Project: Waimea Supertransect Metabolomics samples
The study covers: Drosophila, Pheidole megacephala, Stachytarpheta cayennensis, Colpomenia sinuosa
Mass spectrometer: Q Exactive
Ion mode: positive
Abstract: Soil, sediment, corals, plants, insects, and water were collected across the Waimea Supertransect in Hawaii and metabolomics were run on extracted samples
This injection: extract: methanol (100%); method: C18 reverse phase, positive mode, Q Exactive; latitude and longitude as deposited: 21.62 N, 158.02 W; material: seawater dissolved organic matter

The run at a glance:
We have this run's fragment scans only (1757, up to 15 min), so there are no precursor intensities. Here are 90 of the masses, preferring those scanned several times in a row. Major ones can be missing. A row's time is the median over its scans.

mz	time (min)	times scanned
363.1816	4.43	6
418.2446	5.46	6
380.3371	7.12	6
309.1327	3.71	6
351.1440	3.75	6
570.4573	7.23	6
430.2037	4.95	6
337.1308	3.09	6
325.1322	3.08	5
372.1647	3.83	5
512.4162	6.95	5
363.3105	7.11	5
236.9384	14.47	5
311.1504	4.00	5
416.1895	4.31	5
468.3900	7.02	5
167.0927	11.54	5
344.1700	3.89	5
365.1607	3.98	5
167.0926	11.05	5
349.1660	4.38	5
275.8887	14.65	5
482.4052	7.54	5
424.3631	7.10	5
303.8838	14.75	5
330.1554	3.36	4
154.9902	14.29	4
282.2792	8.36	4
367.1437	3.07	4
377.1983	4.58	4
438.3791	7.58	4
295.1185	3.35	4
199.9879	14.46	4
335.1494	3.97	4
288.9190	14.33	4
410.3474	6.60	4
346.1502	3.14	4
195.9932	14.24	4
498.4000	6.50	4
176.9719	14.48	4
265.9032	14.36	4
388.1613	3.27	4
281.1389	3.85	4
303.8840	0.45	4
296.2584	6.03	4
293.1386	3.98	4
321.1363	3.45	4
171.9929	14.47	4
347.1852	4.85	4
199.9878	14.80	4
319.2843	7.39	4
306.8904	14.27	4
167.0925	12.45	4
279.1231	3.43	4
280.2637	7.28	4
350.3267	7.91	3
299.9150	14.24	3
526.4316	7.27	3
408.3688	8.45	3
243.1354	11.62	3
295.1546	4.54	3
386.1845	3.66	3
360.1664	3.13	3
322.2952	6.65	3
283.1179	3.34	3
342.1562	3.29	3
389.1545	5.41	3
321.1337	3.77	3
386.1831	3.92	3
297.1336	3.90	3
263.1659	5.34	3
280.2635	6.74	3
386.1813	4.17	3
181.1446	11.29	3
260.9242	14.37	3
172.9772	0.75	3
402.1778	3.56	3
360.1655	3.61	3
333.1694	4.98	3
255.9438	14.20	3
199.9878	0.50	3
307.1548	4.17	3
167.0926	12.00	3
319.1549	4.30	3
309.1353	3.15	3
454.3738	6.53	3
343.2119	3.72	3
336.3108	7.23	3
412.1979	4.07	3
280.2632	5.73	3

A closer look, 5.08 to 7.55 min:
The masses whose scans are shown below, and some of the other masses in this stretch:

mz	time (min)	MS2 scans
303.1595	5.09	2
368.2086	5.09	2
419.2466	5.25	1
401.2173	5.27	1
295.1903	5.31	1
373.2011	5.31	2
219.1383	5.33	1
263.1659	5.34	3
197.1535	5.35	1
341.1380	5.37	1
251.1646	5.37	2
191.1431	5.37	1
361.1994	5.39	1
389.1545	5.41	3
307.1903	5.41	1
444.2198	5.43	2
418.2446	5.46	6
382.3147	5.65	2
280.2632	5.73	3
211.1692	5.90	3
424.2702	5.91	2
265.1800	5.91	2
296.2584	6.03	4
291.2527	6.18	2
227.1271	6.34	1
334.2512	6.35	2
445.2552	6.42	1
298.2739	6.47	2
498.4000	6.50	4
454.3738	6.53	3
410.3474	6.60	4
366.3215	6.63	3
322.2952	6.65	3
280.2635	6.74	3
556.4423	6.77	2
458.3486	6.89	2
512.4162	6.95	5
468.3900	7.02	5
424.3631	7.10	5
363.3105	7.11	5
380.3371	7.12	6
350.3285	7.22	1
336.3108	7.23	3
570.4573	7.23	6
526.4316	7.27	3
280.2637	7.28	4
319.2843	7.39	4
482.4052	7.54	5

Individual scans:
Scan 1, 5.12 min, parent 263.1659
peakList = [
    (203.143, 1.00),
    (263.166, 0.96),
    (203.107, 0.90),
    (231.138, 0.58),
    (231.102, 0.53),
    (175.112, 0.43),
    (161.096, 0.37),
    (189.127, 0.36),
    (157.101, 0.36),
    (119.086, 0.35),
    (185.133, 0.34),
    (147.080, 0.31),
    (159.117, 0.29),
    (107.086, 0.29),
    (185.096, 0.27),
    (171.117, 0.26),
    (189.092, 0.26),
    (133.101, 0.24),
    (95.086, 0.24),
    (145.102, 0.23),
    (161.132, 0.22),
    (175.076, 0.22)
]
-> Ion formula C16H23O3+; adduct and structure open.
Annotated peaks:
263.166 = C16H23O3+ (precursor)
231.138 = C15H19O2+ (CH4O lost)
203.143 = C14H19O+ (C2H4O2 lost)
203.107 = C13H15O2+ (C3H8O lost)
189.127 = C13H17O+ (C3H6O2 lost)
189.092 = C12H13O2+ (C4H10O lost)
185.133 = C14H17+ (C2H6O3 lost)
185.096 = C13H13O+
175.112 = C12H15O+ (C4H8O2 lost)
175.076 = C11H11O2+ (C5H12O lost)
171.117 = C13H15+ (C3H8O3 lost)
161.132 = C12H17+ (C4H6O3 lost)
161.096 = C11H13O+ (C5H10O2 lost)
159.117 = C12H15+ (C4H8O3 lost)
157.101 = C12H13+ (C4H10O3 lost)
147.080 = C10H11O+ (C6H12O2 lost)
145.102 = C11H13+ (C5H10O3 lost)
133.101 = C10H13+ (C6H10O3 lost)
119.086 = C9H11+ (C7H12O3 lost)
107.086 = C8H11+ (C8H12O3 lost)
95.086 = C7H11+ (C9H12O3 lost)

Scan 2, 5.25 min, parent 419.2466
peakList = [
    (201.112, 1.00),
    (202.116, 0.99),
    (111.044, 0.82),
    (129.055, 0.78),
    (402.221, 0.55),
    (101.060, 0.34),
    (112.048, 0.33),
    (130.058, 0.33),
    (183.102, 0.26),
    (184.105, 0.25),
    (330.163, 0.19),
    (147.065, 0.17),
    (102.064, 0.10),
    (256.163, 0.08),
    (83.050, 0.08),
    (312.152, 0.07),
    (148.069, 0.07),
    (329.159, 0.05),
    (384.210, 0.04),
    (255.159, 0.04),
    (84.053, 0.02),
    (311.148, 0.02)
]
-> Likely magnesium adduct ion: MgC17H37N3O7+.

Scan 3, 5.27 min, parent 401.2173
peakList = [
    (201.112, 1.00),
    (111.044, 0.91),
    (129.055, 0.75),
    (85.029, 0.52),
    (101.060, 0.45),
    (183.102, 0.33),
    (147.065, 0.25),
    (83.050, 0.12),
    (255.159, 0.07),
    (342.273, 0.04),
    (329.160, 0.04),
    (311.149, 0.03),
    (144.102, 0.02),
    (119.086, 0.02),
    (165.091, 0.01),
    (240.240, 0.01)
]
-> Ion formula C20H33O8+; adduct and structure open.
Annotated peaks:
255.159 = C14H23O4+ (C6H10O4 lost)
201.112 = C10H17O4+
183.102 = C10H15O3+
147.065 = C6H11O4+
129.055 = C6H9O3+
111.044 = C6H7O2+
101.060 = C5H9O2+
85.029 = C4H5O2+
83.050 = C5H7O+

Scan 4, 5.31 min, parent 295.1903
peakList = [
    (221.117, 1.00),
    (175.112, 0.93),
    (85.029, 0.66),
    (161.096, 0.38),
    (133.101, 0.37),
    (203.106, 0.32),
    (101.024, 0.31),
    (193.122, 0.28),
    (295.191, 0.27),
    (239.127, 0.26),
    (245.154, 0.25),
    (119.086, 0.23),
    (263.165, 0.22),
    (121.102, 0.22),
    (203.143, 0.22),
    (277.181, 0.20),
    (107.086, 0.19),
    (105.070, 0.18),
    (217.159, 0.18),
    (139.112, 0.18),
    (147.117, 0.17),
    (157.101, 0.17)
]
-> Ion C17H27O4+, likely [M+H]+ of C17H26O4; structure open.
Annotated peaks:
295.191 = C17H27O4+ (precursor)
277.181 = C17H25O3+ (H2O lost)
263.165 = C16H23O3+ (CH4O lost)
245.154 = C16H21O2+
221.117 = C13H17O3+ (C4H10O lost)
217.159 = C15H21O+ (C2H6O3 lost)
203.143 = C14H19O+ (C3H8O3 lost)
193.122 = C12H17O2+ (C5H10O2 lost)
175.112 = C12H15O+ (C5H12O3 lost)
161.096 = C11H13O+ (C6H14O3 lost)
157.101 = C12H13+
147.117 = C11H15+ (C6H12O4 lost)
139.112 = C9H15O+ (C8H12O3 lost)
133.101 = C10H13+ (C7H14O4 lost)
121.102 = C9H13+ (C8H14O4 lost)
119.086 = C9H11+ (C8H16O4 lost)
107.086 = C8H11+ (C9H16O4 lost)
105.070 = C8H9+ (C9H18O4 lost)
101.024 = C4H5O3+ (C13H22O lost)
85.029 = C4H5O2+

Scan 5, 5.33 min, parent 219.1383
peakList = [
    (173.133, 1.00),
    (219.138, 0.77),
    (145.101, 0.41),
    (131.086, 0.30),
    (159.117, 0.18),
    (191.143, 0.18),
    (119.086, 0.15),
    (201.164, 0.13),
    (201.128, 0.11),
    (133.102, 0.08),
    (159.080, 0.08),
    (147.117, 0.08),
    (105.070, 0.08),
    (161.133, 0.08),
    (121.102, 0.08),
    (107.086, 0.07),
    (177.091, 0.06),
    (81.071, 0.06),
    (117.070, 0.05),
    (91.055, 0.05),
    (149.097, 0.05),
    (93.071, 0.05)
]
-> Ion formula C14H19O2+; adduct and structure open.
Annotated peaks:
219.138 = C14H19O2+ (precursor)
201.128 = C14H17O+ (H2O lost)
191.143 = C13H19O+ (CO lost)
177.091 = C11H13O2+ (C3H6 lost)
173.133 = C13H17+ (CH2O2 lost)
161.133 = C12H17+ (C2H2O2 lost)
159.117 = C12H15+ (C2H4O2 lost)
159.080 = C11H11O+ (C3H8O lost)
149.097 = C10H13O+ (C4H6O lost)
147.117 = C11H15+ (C3H4O2 lost)
145.101 = C11H13+ (C3H6O2 lost)
133.102 = C10H13+ (C4H6O2 lost)
131.086 = C10H11+ (C4H8O2 lost)
121.102 = C9H13+ (C5H6O2 lost)
119.086 = C9H11+ (C5H8O2 lost)
117.070 = C9H9+ (C5H10O2 lost)
107.086 = C8H11+ (C6H8O2 lost)
105.070 = C8H9+ (C6H10O2 lost)
93.071 = C7H9+ (C7H10O2 lost)
91.055 = C7H7+ (C7H12O2 lost)
81.071 = C6H9+ (C8H10O2 lost)

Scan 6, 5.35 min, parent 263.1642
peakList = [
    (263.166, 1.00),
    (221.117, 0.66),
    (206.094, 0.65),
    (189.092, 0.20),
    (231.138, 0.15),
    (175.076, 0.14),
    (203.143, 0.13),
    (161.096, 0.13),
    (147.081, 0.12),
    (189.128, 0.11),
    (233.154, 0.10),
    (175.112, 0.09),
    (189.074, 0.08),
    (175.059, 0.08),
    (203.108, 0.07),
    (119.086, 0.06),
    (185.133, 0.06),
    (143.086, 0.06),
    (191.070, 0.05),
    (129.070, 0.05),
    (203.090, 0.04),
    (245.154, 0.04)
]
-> Ion formula C16H23O3+; adduct and structure open.
Annotated peaks:
263.166 = C16H23O3+ (precursor)
245.154 = C16H21O2+ (H2O lost)
233.154 = C15H21O2+ (CH2O lost)
231.138 = C15H19O2+ (CH4O lost)
221.117 = C13H17O3+ (C3H6 lost)
206.094 = C12H14O3+•
203.143 = C14H19O+ (C2H4O2 lost)
203.108 = C13H15O2+ (C3H8O lost)
191.070 = C11H11O3+ (C5H12 lost)
189.128 = C13H17O+ (C3H6O2 lost)
189.092 = C12H13O2+ (C4H10O lost)
185.133 = C14H17+ (C2H6O3 lost)
175.112 = C12H15O+ (C4H8O2 lost)
175.076 = C11H11O2+ (C5H12O lost)
161.096 = C11H13O+ (C5H10O2 lost)
147.081 = C10H11O+ (C6H12O2 lost)
143.086 = C11H11+ (C5H12O3 lost)
129.070 = C10H9+ (C6H14O3 lost)
119.086 = C9H11+ (C7H12O3 lost)

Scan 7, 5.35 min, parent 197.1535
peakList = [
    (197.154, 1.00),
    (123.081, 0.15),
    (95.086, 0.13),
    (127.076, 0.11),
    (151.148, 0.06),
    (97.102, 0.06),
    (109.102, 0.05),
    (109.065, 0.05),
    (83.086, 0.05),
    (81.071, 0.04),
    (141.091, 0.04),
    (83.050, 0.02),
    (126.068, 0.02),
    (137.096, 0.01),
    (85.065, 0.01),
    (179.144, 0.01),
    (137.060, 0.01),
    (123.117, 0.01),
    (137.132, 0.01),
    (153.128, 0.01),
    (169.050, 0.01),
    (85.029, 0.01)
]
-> Ion C12H21O2+, likely [M+H]+ of C12H20O2; structure open.
Annotated peaks:
197.154 = C12H21O2+ (precursor)
179.144 = C12H19O+ (H2O lost)
153.128 = C10H17O+ (C2H4O lost)
151.148 = C11H19+ (CH2O2 lost)
141.091 = C8H13O2+ (C4H8 lost)
137.132 = C10H17+ (C2H4O2 lost)
137.096 = C9H13O+ (C3H8O lost)
127.076 = C7H11O2+ (C5H10 lost)
123.117 = C9H15+ (C3H6O2 lost)
123.081 = C8H11O+ (C4H10O lost)
109.102 = C8H13+ (C4H8O2 lost)
109.065 = C7H9O+ (C5H12O lost)
97.102 = C7H13+ (C5H8O2 lost)
95.086 = C7H11+ (C5H10O2 lost)
85.065 = C5H9O+ (C7H12O lost)
85.029 = C4H5O2+ (C8H16 lost)
83.086 = C6H11+ (C6H10O2 lost)
83.050 = C5H7O+ (C7H14O lost)
81.071 = C6H9+ (C6H12O2 lost)
Chance of each structure for C12H20O2 [M+H]+:
3,4,5-Trimethyl-5-pentyl-5H-furan-2-one, CCCCCC1(C)OC(=O)C(C)=C1C, p=0.09
2-hexyl-2,5-dimethylfuran-3-one, CCCCCCC1(C)OC(C)=CC1=O, p=0.04
4-hexyl-5,5-dimethylfuran-2-one, CCCCCCC1=CC(=O)OC1(C)C, p=0.03
other, p=0.84

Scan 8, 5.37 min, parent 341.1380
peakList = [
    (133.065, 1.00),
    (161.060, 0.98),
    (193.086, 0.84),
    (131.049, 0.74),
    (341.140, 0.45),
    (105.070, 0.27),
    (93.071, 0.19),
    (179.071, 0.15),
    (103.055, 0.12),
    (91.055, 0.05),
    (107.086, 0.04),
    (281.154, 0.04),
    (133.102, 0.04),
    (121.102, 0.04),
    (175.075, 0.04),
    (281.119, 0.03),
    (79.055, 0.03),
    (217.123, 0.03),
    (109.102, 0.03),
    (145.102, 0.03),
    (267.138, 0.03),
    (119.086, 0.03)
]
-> Ion formula C20H21O5+; adduct and structure open.
Annotated peaks:
341.140 = C20H21O5+ (precursor)
193.086 = C11H13O3+ (C9H8O2 lost)
179.071 = C10H11O3+ (C10H10O2 lost)
161.060 = C10H9O2+ (C10H12O3 lost)
133.065 = C9H9O+
131.049 = C9H7O+
107.086 = C8H11+
105.070 = C8H9+
103.055 = C8H7+
93.071 = C7H9+
91.055 = C7H7+
Chance of each structure for C20H22O6 [M+H-H2O]+:
COc1cc(C=CCOC(=O)C=CC2C=CC(O)=CC2)cc(OC)c1O, p=0.05
COC(=O)C1=COC(O)C2C1CC(OC(=O)C=Cc1ccccc1)C2C (in silico), p=0.05
other, p=0.90

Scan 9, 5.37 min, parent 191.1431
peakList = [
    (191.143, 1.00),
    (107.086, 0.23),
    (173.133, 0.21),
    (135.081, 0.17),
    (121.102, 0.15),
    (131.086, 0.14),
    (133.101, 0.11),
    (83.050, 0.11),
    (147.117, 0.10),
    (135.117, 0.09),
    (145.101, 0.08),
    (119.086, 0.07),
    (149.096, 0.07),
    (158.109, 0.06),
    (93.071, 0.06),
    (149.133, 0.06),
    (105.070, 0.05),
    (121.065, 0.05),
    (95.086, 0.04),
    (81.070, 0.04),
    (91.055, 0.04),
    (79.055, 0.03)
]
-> Ion formula C13H19O+; adduct and structure open.
Annotated peaks:
191.143 = C13H19O+ (precursor)
173.133 = C13H17+ (H2O lost)
158.109 = C12H14+•
149.133 = C11H17+ (C2H2O lost)
149.096 = C10H13O+ (C3H6 lost)
147.117 = C11H15+ (C2H4O lost)
145.101 = C11H13+ (C2H6O lost)
135.117 = C10H15+ (C3H4O lost)
135.081 = C9H11O+ (C4H8 lost)
133.101 = C10H13+ (C3H6O lost)
131.086 = C10H11+ (C3H8O lost)
121.102 = C9H13+ (C4H6O lost)
121.065 = C8H9O+ (C5H10 lost)
119.086 = C9H11+ (C4H8O lost)
107.086 = C8H11+ (C5H8O lost)
105.070 = C8H9+ (C5H10O lost)
95.086 = C7H11+ (C6H8O lost)
93.071 = C7H9+ (C6H10O lost)
91.055 = C7H7+ (C6H12O lost)
83.050 = C5H7O+ (C8H12 lost)
81.070 = C6H9+ (C7H10O lost)
79.055 = C6H7+ (C7H12O lost)

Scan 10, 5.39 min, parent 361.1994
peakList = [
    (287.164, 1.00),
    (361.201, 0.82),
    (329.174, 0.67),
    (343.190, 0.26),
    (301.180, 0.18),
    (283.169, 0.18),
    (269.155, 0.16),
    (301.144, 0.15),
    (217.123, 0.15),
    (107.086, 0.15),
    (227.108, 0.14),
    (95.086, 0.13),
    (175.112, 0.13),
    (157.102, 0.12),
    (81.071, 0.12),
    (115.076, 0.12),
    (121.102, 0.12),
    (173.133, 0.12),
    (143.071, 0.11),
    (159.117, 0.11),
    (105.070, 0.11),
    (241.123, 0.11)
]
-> Ion formula C21H29O5+; adduct and structure open.
Annotated peaks:
361.201 = C21H29O5+ (precursor)
343.190 = C21H27O4+ (H2O lost)
301.180 = C19H25O3+ (C2H4O2 lost)
301.144 = C18H21O4+ (C3H8O lost)
287.164 = C18H23O3+ (C3H6O2 lost)
283.169 = C19H23O2+ (C2H6O3 lost)
269.155 = C18H21O2+ (C3H8O3 lost)
241.123 = C16H17O2+ (C5H12O3 lost)
227.108 = C15H15O2+ (C6H14O3 lost)
217.123 = C14H17O2+ (C7H12O3 lost)
175.112 = C12H15O+ (C9H14O4 lost)
173.133 = C13H17+ (C8H12O5 lost)
159.117 = C12H15+
157.102 = C12H13+
143.071 = C7H11O3+
121.102 = C9H13+
115.076 = C6H11O2+
107.086 = C8H11+
105.070 = C8H9+
95.086 = C7H11+
81.071 = C6H9+

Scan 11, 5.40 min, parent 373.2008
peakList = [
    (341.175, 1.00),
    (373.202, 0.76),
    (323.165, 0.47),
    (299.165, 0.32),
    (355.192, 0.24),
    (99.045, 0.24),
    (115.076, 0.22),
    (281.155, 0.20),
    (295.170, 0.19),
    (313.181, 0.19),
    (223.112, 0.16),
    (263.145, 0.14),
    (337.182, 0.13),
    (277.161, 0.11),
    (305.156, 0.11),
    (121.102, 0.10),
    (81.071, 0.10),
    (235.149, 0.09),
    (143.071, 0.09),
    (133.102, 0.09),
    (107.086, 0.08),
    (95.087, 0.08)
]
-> Ion formula C22H29O5+; adduct and structure open.
Annotated peaks:
373.202 = C22H29O5+ (precursor)
355.192 = C22H27O4+ (H2O lost)
341.175 = C21H25O4+ (CH4O lost)
337.182 = C22H25O3+ (2 H2O lost)
323.165 = C21H23O3+
313.181 = C20H25O3+ (C2H4O2 lost)
305.156 = C21H21O2+
299.165 = C19H23O3+ (C3H6O2 lost)
295.170 = C20H23O2+ (C2H6O3 lost)
281.155 = C19H21O2+ (C3H8O3 lost)
277.161 = C20H21O+
263.145 = C19H19O+
235.149 = C18H19+ (C4H10O5 lost)
223.112 = C16H15O+ (C6H14O4 lost)
143.071 = C7H11O3+
133.102 = C10H13+
121.102 = C9H13+
115.076 = C6H11O2+
107.086 = C8H11+
99.045 = C5H7O2+
95.087 = C7H11+
81.071 = C6H9+

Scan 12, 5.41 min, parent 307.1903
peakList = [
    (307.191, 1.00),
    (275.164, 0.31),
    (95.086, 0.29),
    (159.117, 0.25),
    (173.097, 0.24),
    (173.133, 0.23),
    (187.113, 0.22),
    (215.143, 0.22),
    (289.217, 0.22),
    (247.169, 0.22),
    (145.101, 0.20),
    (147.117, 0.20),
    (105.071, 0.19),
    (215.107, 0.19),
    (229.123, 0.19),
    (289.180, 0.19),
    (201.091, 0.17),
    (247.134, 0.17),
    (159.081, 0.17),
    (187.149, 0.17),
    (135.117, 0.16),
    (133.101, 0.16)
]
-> Ion formula C18H27O4+; adduct and structure open.
Annotated peaks:
307.191 = C18H27O4+ (precursor)
289.180 = C18H25O3+ (H2O lost)
275.164 = C17H23O3+ (CH4O lost)
247.169 = C16H23O2+ (C2H4O2 lost)
247.134 = C15H19O3+ (C3H8O lost)
229.123 = C15H17O2+
215.143 = C15H19O+ (C3H8O3 lost)
187.149 = C14H19+ (C4H8O4 lost)
187.113 = C13H15O+ (C5H12O3 lost)
173.133 = C13H17+ (C5H10O4 lost)
173.097 = C12H13O+ (C6H14O3 lost)
159.117 = C12H15+ (C6H12O4 lost)
159.081 = C11H11O+ (C7H16O3 lost)
147.117 = C11H15+ (C7H12O4 lost)
145.101 = C11H13+ (C7H14O4 lost)
135.117 = C10H15+ (C8H12O4 lost)
133.101 = C10H13+ (C8H14O4 lost)
105.071 = C8H9+
95.086 = C7H11+

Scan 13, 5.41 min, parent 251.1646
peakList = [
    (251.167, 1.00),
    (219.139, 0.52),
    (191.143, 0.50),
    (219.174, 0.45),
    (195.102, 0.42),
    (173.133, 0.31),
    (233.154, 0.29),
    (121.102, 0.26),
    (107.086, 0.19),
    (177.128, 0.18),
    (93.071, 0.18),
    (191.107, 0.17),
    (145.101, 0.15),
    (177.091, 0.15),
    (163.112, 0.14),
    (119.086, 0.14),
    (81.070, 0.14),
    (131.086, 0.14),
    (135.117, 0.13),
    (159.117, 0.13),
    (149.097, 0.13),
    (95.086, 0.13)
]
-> Ion C15H23O3+, likely [M+H]+ of C15H22O3; structure open.
Annotated peaks:
251.167 = C15H23O3+ (precursor)
233.154 = C15H21O2+ (H2O lost)
219.139 = C14H19O2+ (CH4O lost)
195.102 = C11H15O3+ (C4H8 lost)
191.143 = C13H19O+ (C2H4O2 lost)
191.107 = C12H15O2+ (C3H8O lost)
177.128 = C12H17O+ (C3H6O2 lost)
177.091 = C11H13O2+ (C4H10O lost)
173.133 = C13H17+ (C2H6O3 lost)
163.112 = C11H15O+ (C4H8O2 lost)
159.117 = C12H15+ (C3H8O3 lost)
149.097 = C10H13O+ (C5H10O2 lost)
145.101 = C11H13+ (C4H10O3 lost)
135.117 = C10H15+ (C5H8O3 lost)
131.086 = C10H11+ (C5H12O3 lost)
121.102 = C9H13+ (C6H10O3 lost)
119.086 = C9H11+ (C6H12O3 lost)
107.086 = C8H11+ (C7H12O3 lost)
95.086 = C7H11+ (C8H12O3 lost)
93.071 = C7H9+ (C8H14O3 lost)
81.070 = C6H9+ (C9H14O3 lost)

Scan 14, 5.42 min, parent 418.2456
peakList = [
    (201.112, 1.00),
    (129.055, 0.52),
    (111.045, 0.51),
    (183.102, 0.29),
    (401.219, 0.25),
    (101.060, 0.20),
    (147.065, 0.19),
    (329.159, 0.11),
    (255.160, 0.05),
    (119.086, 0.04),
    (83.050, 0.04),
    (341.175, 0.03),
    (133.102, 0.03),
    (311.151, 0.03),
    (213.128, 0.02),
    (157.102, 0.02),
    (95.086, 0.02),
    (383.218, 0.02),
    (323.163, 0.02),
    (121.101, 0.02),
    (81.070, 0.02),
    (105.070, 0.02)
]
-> Ion formula C20H36NO8+; adduct and structure open.
Annotated peaks:
401.219 = C20H33O8+ (NH3 lost)
255.160 = C14H23O4+ (C6H13NO4 lost)
201.112 = C10H17O4+
183.102 = C10H15O3+
147.065 = C6H11O4+
129.055 = C6H9O3+
119.086 = C9H11+
111.045 = C6H7O2+
101.060 = C5H9O2+

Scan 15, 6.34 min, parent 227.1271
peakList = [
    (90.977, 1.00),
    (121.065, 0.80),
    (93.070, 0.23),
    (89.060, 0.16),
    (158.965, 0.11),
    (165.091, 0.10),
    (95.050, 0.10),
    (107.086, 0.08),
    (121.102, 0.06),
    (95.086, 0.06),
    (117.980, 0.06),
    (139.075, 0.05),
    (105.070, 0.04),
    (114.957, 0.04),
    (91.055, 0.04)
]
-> Ion formula C12H19O4+; adduct and structure open.
Annotated peaks:
165.091 = C10H13O2+ (C2H6O2 lost)
139.075 = C8H11O2+ (C4H8O2 lost)
121.102 = C9H13+ (C3H6O4 lost)
121.065 = C8H9O+ (C4H10O3 lost)
107.086 = C8H11+ (C4H8O4 lost)
105.070 = C8H9+ (C4H10O4 lost)
95.086 = C7H11+ (C5H8O4 lost)
95.050 = C6H7O+ (C6H12O3 lost)
93.070 = C7H9+ (C5H10O4 lost)
89.060 = C4H9O2+ (C8H10O2 lost)

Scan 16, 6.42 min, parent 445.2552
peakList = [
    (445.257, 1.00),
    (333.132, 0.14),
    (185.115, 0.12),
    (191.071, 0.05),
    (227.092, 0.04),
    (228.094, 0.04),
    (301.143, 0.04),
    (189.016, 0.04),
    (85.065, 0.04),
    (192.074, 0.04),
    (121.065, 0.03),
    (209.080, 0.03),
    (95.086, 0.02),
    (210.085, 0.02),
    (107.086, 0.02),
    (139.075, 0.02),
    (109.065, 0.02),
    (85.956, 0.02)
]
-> Ion formula probably C24H38NaO6+.
Annotated peaks:
445.257 = C24H38NaO6+ (precursor)
333.132 = C16H22NaO6+ (C8H16 lost)
301.143 = C16H22NaO4+ (C8H16O2 lost)
227.092 = C11H15O5+
209.080 = C9H14NaO4+
191.071 = C11H11O3+
189.016 = C8H6NaO4+
185.115 = C8H18NaO3+
139.075 = C8H11O2+
121.065 = C8H9O+
109.065 = C7H9O+
107.086 = C8H11+
95.086 = C7H11+
85.065 = C5H9O+

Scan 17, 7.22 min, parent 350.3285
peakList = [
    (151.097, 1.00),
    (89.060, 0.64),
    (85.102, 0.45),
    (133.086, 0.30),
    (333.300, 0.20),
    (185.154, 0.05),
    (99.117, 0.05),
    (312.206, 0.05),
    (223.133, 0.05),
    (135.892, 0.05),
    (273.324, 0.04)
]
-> [M+NH4]+ of C19H40O4; a weak lead is 2-[2-(2-tridecoxyethoxy)ethoxy]ethanol, CCCCCCCCCCCCCOCCOCCOCCO or something close to it. Class: Organooxygen compounds.
Annotated peaks:
333.300 = C19H41O4+ (NH3 lost)
185.154 = C11H21O2+
151.097 = C6H15O4+ (C13H29N lost)
99.117 = C7H15+
85.102 = C6H13+

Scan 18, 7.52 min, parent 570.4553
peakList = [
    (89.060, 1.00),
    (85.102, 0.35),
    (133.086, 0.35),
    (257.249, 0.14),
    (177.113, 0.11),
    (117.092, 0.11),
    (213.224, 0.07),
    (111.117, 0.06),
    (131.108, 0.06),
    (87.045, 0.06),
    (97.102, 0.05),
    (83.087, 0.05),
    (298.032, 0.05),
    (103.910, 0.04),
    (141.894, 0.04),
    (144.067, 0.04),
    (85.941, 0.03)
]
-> Ion C29H64NO9+, likely [M+NH4]+ of C29H60O9; structure open. Class: Organooxygen compounds.
Annotated peaks:
257.249 = C16H33O2+
177.113 = C8H17O4+
133.086 = C6H13O3+
131.108 = C7H15O2+
117.092 = C6H13O2+
111.117 = C8H15+
97.102 = C7H13+
89.060 = C4H9O2+
87.045 = C4H7O2+
85.102 = C6H13+
83.087 = C6H11+
Chance of each structure for C29H60O9 [M+NH4]+:
CCCCCCCCCCCCCOCCOCCOCCOCCOCCOCCOCCOCCO, p=0.24
CCCCCCCCCCCCOCCOCCOCCOCCOCCOCCOCCOCCOC, p=0.04
CC(C)CCCCCCCCCCOCCOCCOCCOCCOCCOCCOCCOCCO, p=0.03
other, p=0.69

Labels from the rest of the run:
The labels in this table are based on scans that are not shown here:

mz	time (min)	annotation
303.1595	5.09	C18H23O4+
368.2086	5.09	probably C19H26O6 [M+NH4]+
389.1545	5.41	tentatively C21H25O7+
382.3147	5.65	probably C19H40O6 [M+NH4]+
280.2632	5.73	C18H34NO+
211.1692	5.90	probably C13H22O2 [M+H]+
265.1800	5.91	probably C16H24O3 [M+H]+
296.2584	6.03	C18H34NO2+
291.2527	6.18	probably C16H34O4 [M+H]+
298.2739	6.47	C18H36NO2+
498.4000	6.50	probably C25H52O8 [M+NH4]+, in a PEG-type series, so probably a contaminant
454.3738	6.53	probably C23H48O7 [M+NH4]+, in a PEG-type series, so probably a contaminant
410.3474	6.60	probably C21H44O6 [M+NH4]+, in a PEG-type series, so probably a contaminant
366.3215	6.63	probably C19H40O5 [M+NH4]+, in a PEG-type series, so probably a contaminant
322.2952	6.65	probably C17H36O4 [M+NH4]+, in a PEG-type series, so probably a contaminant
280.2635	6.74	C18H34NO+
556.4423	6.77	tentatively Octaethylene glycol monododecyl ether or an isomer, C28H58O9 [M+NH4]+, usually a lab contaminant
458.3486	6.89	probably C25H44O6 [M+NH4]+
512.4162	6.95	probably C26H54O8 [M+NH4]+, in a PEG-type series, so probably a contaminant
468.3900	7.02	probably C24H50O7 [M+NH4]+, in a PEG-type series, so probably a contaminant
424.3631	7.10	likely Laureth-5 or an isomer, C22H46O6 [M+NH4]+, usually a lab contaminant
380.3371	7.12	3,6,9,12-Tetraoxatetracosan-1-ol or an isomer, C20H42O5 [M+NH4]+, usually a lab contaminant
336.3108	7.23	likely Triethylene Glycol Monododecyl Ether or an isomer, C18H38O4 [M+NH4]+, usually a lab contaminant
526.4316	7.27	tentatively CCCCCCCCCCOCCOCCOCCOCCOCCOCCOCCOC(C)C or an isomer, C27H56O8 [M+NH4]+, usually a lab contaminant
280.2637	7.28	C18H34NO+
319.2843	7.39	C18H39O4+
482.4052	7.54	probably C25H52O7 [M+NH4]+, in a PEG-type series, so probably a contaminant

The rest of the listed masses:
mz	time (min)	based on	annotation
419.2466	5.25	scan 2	probably a magnesium adduct ion
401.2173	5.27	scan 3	C20H33O8+
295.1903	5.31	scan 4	probably C17H26O4 [M+H]+
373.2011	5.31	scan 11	C22H29O5+
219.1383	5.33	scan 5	C14H19O2+
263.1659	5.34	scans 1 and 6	C16H23O3+
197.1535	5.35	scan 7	probably C12H20O2 [M+H]+
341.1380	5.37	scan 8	C20H21O5+
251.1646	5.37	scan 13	probably C15H22O3 [M+H]+
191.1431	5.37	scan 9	C13H19O+
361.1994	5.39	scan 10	C21H29O5+
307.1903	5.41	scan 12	C18H27O4+
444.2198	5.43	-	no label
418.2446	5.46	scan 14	C20H36NO8+
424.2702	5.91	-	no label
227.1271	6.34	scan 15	C12H19O4+
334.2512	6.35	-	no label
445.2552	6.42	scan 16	tentatively C24H38NaO6+
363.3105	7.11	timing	probably [M+H]+ of the molecule that gives 380.3371 (3,6,9,12-Tetraoxatetracosan-1-ol or an isomer), usually a lab contaminant
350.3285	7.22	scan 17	tentatively 2-[2-(2-tridecoxyethoxy)ethoxy]ethanol or an isomer, C19H40O4 [M+NH4]+, usually a lab contaminant
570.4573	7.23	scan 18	probably C29H60O9 [M+NH4]+, in a PEG-type series, so probably a contaminant

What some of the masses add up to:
- At 7.12 min, 2 masses probably come from one molecule, 3,6,9,12-Tetraoxatetracosan-1-ol or an isomer (C20H42O5), usually a lab contaminant: 380.3371 [M+NH4]+ and 363.3105 [M+H]+.